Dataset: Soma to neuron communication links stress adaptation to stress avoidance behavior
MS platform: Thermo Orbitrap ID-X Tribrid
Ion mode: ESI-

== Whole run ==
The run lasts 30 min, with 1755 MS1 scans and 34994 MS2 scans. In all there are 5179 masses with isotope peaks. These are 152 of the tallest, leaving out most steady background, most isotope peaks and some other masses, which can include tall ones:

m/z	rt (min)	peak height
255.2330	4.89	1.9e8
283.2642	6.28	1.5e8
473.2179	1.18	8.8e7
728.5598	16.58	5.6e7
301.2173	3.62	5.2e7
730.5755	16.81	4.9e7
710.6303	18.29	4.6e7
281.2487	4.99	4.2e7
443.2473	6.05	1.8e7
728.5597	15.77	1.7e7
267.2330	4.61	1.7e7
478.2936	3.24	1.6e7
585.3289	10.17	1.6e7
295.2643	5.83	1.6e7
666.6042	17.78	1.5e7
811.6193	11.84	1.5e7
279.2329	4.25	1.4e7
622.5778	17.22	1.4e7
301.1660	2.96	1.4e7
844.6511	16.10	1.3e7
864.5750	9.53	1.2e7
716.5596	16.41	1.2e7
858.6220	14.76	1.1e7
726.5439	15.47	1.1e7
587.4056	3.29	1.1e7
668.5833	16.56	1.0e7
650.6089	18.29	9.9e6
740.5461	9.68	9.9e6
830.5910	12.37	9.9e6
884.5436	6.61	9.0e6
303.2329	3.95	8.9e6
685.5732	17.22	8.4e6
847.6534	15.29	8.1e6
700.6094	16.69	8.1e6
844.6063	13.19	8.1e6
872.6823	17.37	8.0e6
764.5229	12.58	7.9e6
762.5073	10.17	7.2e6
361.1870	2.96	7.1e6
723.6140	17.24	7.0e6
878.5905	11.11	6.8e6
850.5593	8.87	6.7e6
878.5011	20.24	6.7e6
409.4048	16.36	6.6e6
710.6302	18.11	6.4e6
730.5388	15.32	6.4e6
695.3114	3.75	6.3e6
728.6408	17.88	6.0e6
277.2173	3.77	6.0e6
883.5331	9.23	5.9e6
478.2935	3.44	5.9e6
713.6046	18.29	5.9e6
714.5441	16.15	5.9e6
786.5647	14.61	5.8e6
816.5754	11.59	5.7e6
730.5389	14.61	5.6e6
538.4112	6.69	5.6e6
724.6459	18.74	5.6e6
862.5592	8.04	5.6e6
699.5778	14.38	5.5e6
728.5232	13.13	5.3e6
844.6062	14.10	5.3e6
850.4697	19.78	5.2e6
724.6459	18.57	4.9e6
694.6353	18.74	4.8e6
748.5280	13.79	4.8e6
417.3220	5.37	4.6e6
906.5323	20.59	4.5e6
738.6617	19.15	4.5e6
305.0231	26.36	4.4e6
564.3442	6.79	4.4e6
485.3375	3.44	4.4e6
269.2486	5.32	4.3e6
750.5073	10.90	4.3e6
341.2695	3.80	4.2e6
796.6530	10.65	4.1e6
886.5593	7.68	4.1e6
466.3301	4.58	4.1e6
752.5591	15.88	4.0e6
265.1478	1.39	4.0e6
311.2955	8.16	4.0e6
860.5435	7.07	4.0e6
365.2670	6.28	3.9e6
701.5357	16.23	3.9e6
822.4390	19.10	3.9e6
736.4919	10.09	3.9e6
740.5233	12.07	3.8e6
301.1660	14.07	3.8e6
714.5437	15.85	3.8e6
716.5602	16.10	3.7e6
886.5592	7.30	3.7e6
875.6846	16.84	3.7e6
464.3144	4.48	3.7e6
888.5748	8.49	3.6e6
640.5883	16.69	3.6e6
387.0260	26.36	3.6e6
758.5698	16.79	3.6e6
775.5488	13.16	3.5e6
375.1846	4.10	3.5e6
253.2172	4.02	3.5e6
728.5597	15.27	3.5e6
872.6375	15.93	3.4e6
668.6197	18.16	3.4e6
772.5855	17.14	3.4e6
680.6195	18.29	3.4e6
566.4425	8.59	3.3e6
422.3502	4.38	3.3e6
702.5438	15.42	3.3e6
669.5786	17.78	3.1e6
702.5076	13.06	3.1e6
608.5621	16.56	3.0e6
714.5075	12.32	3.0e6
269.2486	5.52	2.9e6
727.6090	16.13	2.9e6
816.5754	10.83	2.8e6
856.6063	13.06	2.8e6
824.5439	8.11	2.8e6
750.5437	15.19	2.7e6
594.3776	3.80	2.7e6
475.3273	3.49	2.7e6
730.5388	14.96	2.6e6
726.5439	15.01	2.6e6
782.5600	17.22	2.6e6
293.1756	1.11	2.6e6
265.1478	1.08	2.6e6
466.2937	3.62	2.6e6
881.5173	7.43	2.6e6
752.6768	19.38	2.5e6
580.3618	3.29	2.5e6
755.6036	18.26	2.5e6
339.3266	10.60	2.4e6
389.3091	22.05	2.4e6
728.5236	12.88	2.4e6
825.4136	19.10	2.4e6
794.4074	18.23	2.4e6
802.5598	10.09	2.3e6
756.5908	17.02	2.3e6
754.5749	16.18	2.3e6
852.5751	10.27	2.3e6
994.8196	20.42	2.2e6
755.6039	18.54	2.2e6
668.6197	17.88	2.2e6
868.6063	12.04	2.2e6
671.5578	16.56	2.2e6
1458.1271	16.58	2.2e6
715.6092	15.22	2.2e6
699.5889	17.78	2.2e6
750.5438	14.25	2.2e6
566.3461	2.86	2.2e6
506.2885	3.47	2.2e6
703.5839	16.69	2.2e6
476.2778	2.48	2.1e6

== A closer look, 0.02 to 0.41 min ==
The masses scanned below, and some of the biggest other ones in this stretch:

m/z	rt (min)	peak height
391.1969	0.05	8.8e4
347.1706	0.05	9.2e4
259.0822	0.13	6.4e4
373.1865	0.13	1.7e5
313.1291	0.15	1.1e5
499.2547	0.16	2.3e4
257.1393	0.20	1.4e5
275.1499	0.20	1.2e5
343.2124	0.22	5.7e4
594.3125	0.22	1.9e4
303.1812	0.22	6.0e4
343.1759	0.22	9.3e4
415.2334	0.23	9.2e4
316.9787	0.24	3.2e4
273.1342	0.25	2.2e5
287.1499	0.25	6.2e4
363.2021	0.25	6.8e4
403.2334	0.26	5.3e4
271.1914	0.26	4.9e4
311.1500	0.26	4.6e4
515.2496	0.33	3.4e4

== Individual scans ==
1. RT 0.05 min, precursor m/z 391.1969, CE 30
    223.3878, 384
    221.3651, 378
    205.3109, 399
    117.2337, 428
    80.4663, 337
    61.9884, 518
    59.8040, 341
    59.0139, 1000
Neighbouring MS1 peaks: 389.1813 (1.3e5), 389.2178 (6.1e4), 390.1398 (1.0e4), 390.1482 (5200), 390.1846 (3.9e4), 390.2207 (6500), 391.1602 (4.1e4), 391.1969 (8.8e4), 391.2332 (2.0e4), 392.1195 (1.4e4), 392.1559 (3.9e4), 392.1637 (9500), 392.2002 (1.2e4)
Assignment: Tentative composition C18H31O9-. Some main peaks are unassigned, so the spectrum may be mixed.

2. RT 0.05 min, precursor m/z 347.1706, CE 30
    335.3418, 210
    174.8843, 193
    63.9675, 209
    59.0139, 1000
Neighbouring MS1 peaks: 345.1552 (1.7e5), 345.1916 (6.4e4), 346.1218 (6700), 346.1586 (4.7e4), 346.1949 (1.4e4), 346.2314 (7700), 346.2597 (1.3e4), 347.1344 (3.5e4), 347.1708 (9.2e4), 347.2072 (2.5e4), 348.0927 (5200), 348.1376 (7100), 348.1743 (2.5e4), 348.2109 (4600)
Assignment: Tentative composition C16H27O8-.
Peak formulas, by exact mass:
- 59.0139 C2H3O2-

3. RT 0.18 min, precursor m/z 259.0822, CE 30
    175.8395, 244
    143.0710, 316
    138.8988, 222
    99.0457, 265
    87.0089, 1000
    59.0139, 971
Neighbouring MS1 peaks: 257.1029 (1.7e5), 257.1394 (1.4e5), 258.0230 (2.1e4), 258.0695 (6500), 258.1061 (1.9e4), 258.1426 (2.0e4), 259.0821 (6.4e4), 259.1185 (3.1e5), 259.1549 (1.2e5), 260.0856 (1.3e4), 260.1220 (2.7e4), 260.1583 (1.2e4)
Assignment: The ion is C11H15O7-.
Peak formulas, by exact mass:
- 59.0139 C2H3O2-
- 87.0089 C3H3O3- loss of C8H12O4
- 99.0457 C5H7O2- loss of C6H8O5
- 143.0710 C7H11O3- loss of C4H4O4

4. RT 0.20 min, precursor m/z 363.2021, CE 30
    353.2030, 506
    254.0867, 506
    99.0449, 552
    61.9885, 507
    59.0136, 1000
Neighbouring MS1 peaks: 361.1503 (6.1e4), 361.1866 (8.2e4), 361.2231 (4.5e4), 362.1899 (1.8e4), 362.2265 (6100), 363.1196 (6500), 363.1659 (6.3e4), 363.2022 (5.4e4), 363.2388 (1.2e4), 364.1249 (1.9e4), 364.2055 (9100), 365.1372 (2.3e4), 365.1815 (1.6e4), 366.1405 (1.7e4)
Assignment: The ion is C17H31O8-.
Peak formulas, by exact mass:
- 59.0136 C2H3O2-
- 99.0449 C5H7O2-

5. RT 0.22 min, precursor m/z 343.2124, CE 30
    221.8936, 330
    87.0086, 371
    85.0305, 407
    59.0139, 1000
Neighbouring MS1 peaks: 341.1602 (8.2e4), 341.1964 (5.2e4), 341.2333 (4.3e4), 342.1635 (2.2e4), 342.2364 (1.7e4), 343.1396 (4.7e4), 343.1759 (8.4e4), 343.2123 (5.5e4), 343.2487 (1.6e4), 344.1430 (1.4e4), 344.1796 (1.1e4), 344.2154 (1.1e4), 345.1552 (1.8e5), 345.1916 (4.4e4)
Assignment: The ion is C18H31O6-.
Peak formulas, by exact mass:
- 59.0139 C2H3O2-
- 85.0305 C4H5O2-
- 87.0086 C3H3O3-

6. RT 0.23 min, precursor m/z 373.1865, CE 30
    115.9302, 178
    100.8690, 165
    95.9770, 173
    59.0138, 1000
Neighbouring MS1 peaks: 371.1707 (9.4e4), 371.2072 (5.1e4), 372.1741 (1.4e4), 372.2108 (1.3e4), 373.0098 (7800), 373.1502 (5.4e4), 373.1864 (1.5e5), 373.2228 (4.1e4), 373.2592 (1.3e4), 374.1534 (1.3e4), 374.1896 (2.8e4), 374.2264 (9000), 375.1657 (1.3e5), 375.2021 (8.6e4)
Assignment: The ion is C18H29O8-.
Peak formulas, by exact mass:
- 59.0138 C2H3O2-

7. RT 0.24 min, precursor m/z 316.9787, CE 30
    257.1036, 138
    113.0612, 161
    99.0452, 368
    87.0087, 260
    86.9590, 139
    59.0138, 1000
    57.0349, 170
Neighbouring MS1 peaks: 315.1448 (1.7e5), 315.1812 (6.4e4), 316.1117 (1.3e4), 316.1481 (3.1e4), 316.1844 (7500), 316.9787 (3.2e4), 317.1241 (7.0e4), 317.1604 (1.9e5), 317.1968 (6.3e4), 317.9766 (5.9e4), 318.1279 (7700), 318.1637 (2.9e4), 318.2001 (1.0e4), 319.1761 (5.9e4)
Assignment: Reads as salt cluster ion (C2H11O9Na6-). The spectrum may be mixed.

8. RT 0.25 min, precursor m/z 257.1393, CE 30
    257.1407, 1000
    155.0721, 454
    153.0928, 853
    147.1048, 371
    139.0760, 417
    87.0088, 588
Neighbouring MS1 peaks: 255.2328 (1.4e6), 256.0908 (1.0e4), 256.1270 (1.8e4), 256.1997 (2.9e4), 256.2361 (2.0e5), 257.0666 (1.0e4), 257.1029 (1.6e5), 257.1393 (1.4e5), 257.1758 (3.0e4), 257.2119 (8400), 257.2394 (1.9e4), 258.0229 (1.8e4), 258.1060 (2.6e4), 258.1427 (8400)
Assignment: The ion is C13H21O5-.
Peak formulas, by exact mass:
- 87.0088 C3H3O3- loss of C10H18O2
- 139.0760 C8H11O2- loss of C5H10O3
- 153.0928 C9H13O2- loss of C4H8O3
- 155.0721 C8H11O3- loss of C5H10O2
- 257.1407 C13H21O5- precursor

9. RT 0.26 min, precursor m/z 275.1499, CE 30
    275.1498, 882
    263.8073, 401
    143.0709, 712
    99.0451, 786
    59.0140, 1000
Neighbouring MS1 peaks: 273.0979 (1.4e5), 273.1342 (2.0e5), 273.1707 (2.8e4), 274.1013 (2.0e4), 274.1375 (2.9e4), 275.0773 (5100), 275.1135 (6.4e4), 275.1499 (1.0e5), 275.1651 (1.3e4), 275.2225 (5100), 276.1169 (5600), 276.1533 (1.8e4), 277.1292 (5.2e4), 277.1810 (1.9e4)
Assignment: The ion is C13H23O6-.
Peak formulas, by exact mass:
- 59.0140 C2H3O2-
- 99.0451 C5H7O2- loss of C8H16O4
- 143.0709 C7H11O3- loss of C6H12O3
- 275.1498 C13H23O6- precursor

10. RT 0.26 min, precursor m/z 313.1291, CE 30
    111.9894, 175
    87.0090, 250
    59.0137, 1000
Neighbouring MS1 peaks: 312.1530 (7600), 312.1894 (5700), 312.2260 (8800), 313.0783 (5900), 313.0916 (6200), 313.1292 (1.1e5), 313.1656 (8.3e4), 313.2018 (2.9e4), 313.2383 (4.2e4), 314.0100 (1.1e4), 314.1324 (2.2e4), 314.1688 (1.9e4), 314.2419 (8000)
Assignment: The ion is C15H21O7-.
Peak formulas, by exact mass:
- 59.0137 C2H3O2-
- 87.0090 C3H3O3-

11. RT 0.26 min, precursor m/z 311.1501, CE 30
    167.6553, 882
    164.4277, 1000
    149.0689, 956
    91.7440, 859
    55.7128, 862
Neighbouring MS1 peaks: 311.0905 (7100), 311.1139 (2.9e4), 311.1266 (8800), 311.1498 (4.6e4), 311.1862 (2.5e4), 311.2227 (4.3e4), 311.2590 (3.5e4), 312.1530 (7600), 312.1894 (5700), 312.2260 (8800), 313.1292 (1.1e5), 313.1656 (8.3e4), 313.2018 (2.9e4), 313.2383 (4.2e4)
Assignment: Tentative composition C16H23O6-. This scan alone may not settle the call. Some main peaks are unassigned, so the spectrum may be mixed. The spectrum may be mixed.

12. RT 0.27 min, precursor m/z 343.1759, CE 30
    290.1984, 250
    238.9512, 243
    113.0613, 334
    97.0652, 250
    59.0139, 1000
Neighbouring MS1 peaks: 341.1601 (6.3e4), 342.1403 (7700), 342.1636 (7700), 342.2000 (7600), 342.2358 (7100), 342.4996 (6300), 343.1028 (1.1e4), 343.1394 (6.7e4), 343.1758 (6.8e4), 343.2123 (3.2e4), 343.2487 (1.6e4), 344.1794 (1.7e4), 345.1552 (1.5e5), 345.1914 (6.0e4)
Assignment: The ion is C17H27O7-.
Peak formulas, by exact mass:
- 59.0139 C2H3O2-
- 97.0652 C6H9O-
- 113.0613 C6H9O2-

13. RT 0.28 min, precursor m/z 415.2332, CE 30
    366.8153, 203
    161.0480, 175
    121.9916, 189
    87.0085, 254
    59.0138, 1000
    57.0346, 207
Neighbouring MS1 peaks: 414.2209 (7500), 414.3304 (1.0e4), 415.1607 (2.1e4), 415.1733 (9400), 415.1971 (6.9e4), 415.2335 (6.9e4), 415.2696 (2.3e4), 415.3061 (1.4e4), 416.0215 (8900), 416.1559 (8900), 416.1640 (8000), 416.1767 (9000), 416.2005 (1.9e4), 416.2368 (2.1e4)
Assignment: The ion is C21H35O8-.
Peak formulas, by exact mass:
- 57.0346 C3H5O-
- 59.0138 C2H3O2-
- 87.0085 C3H3O3-

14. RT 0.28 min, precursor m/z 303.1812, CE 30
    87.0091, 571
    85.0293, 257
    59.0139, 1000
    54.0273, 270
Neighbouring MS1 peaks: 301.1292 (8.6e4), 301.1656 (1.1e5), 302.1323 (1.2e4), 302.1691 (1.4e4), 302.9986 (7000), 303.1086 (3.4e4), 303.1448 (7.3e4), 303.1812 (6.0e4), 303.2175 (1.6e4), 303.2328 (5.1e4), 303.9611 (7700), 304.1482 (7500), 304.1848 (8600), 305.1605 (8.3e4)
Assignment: The ion is C15H27O6-.
Peak formulas, by exact mass:
- 59.0139 C2H3O2-
- 85.0293 C4H5O2-
- 87.0091 C3H3O3-

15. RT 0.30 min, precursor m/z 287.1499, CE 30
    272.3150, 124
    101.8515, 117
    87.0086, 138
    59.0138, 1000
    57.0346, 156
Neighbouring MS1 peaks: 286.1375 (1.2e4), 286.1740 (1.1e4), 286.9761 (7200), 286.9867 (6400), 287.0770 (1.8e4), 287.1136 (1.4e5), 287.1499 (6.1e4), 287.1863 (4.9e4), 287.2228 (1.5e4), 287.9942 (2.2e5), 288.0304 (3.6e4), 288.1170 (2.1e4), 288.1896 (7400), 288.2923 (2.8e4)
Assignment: The ion is C14H23O6-.
Peak formulas, by exact mass:
- 57.0346 C3H5O-
- 59.0138 C2H3O2-
- 87.0086 C3H3O3-

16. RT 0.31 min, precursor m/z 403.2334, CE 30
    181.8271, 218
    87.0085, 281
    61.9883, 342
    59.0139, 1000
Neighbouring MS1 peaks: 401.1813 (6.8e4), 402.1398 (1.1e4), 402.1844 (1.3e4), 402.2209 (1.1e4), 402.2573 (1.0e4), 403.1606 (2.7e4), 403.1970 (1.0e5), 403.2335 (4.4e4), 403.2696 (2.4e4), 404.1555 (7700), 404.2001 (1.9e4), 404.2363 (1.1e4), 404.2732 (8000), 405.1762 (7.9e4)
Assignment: The ion is C20H35O8-.
Peak formulas, by exact mass:
- 59.0139 C2H3O2-
- 87.0085 C3H3O3-

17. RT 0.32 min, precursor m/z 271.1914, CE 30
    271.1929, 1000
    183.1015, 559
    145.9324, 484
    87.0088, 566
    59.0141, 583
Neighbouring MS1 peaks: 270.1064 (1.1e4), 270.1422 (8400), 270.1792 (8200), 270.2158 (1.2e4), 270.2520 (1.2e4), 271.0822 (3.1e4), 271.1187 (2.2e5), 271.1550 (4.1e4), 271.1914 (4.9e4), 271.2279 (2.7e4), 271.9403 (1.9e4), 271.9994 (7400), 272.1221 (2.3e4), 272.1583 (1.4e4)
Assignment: The ion is C15H27O4-.
Peak formulas, by exact mass:
- 59.0141 C2H3O2-
- 87.0088 C3H3O3- loss of C12H24O
- 271.1929 C15H27O4- precursor

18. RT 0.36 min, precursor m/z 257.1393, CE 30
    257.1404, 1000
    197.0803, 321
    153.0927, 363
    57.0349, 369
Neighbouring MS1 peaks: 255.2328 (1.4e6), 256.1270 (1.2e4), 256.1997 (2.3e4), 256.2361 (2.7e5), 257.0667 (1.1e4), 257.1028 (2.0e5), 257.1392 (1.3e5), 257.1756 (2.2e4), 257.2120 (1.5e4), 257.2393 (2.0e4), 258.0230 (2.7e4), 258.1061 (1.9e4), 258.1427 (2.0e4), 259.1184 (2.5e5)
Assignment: The ion is C13H21O5-.
Peak formulas, by exact mass:
- 57.0349 C3H5O-
- 153.0927 C9H13O2- loss of C4H8O3
- 257.1404 C13H21O5- precursor
Candidates for C13H22O5 [M-H]-, with the chance of each:
- 3-acetyl-1,1-di(propan-2-yloxy)pentane-2,4-dione, CC(=O)C(C(C)=O)C(=O)C(OC(C)C)OC(C)C, p=0.09
- propyl 6-(2-methyl-1,3-dioxolan-2-yl)-3-oxohexanoate, CCCOC(=O)CC(=O)CCCC1(C)OCCO1, p=0.08
- other, p=0.83

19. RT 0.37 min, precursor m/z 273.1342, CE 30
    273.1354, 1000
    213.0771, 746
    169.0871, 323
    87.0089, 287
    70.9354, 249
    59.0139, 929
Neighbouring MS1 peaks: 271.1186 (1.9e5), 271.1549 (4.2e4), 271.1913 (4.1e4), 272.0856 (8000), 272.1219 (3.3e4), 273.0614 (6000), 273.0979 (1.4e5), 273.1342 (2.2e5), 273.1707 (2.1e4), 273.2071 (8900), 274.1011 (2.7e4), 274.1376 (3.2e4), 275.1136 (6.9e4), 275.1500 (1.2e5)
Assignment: The ion is C13H21O6-.
Peak formulas, by exact mass:
- 59.0139 C2H3O2-
- 87.0089 C3H3O3- loss of C10H18O3
- 169.0871 C9H13O3- loss of C4H8O3
- 213.0771 C10H13O5- loss of C3H8O
- 273.1354 C13H21O6- precursor

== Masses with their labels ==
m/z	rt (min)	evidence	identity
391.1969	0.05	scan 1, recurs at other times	tentatively C18H31O9- (the spectrum may be mixed) (perhaps background, or a peak's tail)
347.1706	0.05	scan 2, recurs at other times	tentatively C16H27O8- (perhaps background, or a peak's tail)
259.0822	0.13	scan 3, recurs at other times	C11H15O7- (perhaps background, or a peak's tail)
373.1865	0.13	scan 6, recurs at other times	C18H29O8- (perhaps background, or a peak's tail)
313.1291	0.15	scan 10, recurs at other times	C15H21O7- (perhaps background, or a peak's tail)
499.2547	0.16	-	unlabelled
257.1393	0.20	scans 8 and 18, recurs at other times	C13H21O5- (perhaps background, or a peak's tail)
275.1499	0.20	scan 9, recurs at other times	C13H23O6- (perhaps background, or a peak's tail)
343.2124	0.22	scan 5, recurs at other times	C18H31O6- (perhaps background, or a peak's tail)
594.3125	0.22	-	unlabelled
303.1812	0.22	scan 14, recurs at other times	C15H27O6- (perhaps background, or a peak's tail)
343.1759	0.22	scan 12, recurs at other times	C17H27O7- (perhaps background, or a peak's tail)
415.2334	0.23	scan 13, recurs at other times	C21H35O8- (perhaps background, or a peak's tail)
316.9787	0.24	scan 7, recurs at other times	probably a salt cluster ion (perhaps background, or a peak's tail)
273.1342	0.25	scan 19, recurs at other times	C13H21O6- (perhaps background, or a peak's tail)
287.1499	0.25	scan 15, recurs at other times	C14H23O6- (perhaps background, or a peak's tail)
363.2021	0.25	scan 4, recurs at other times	C17H31O8- (perhaps background, or a peak's tail)
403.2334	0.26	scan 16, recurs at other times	C20H35O8- (perhaps background, or a peak's tail)
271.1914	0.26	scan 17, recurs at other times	C15H27O4- (perhaps background, or a peak's tail)
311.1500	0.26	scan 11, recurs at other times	tentatively C16H23O6- (the spectrum may be mixed) (perhaps background, or a peak's tail)
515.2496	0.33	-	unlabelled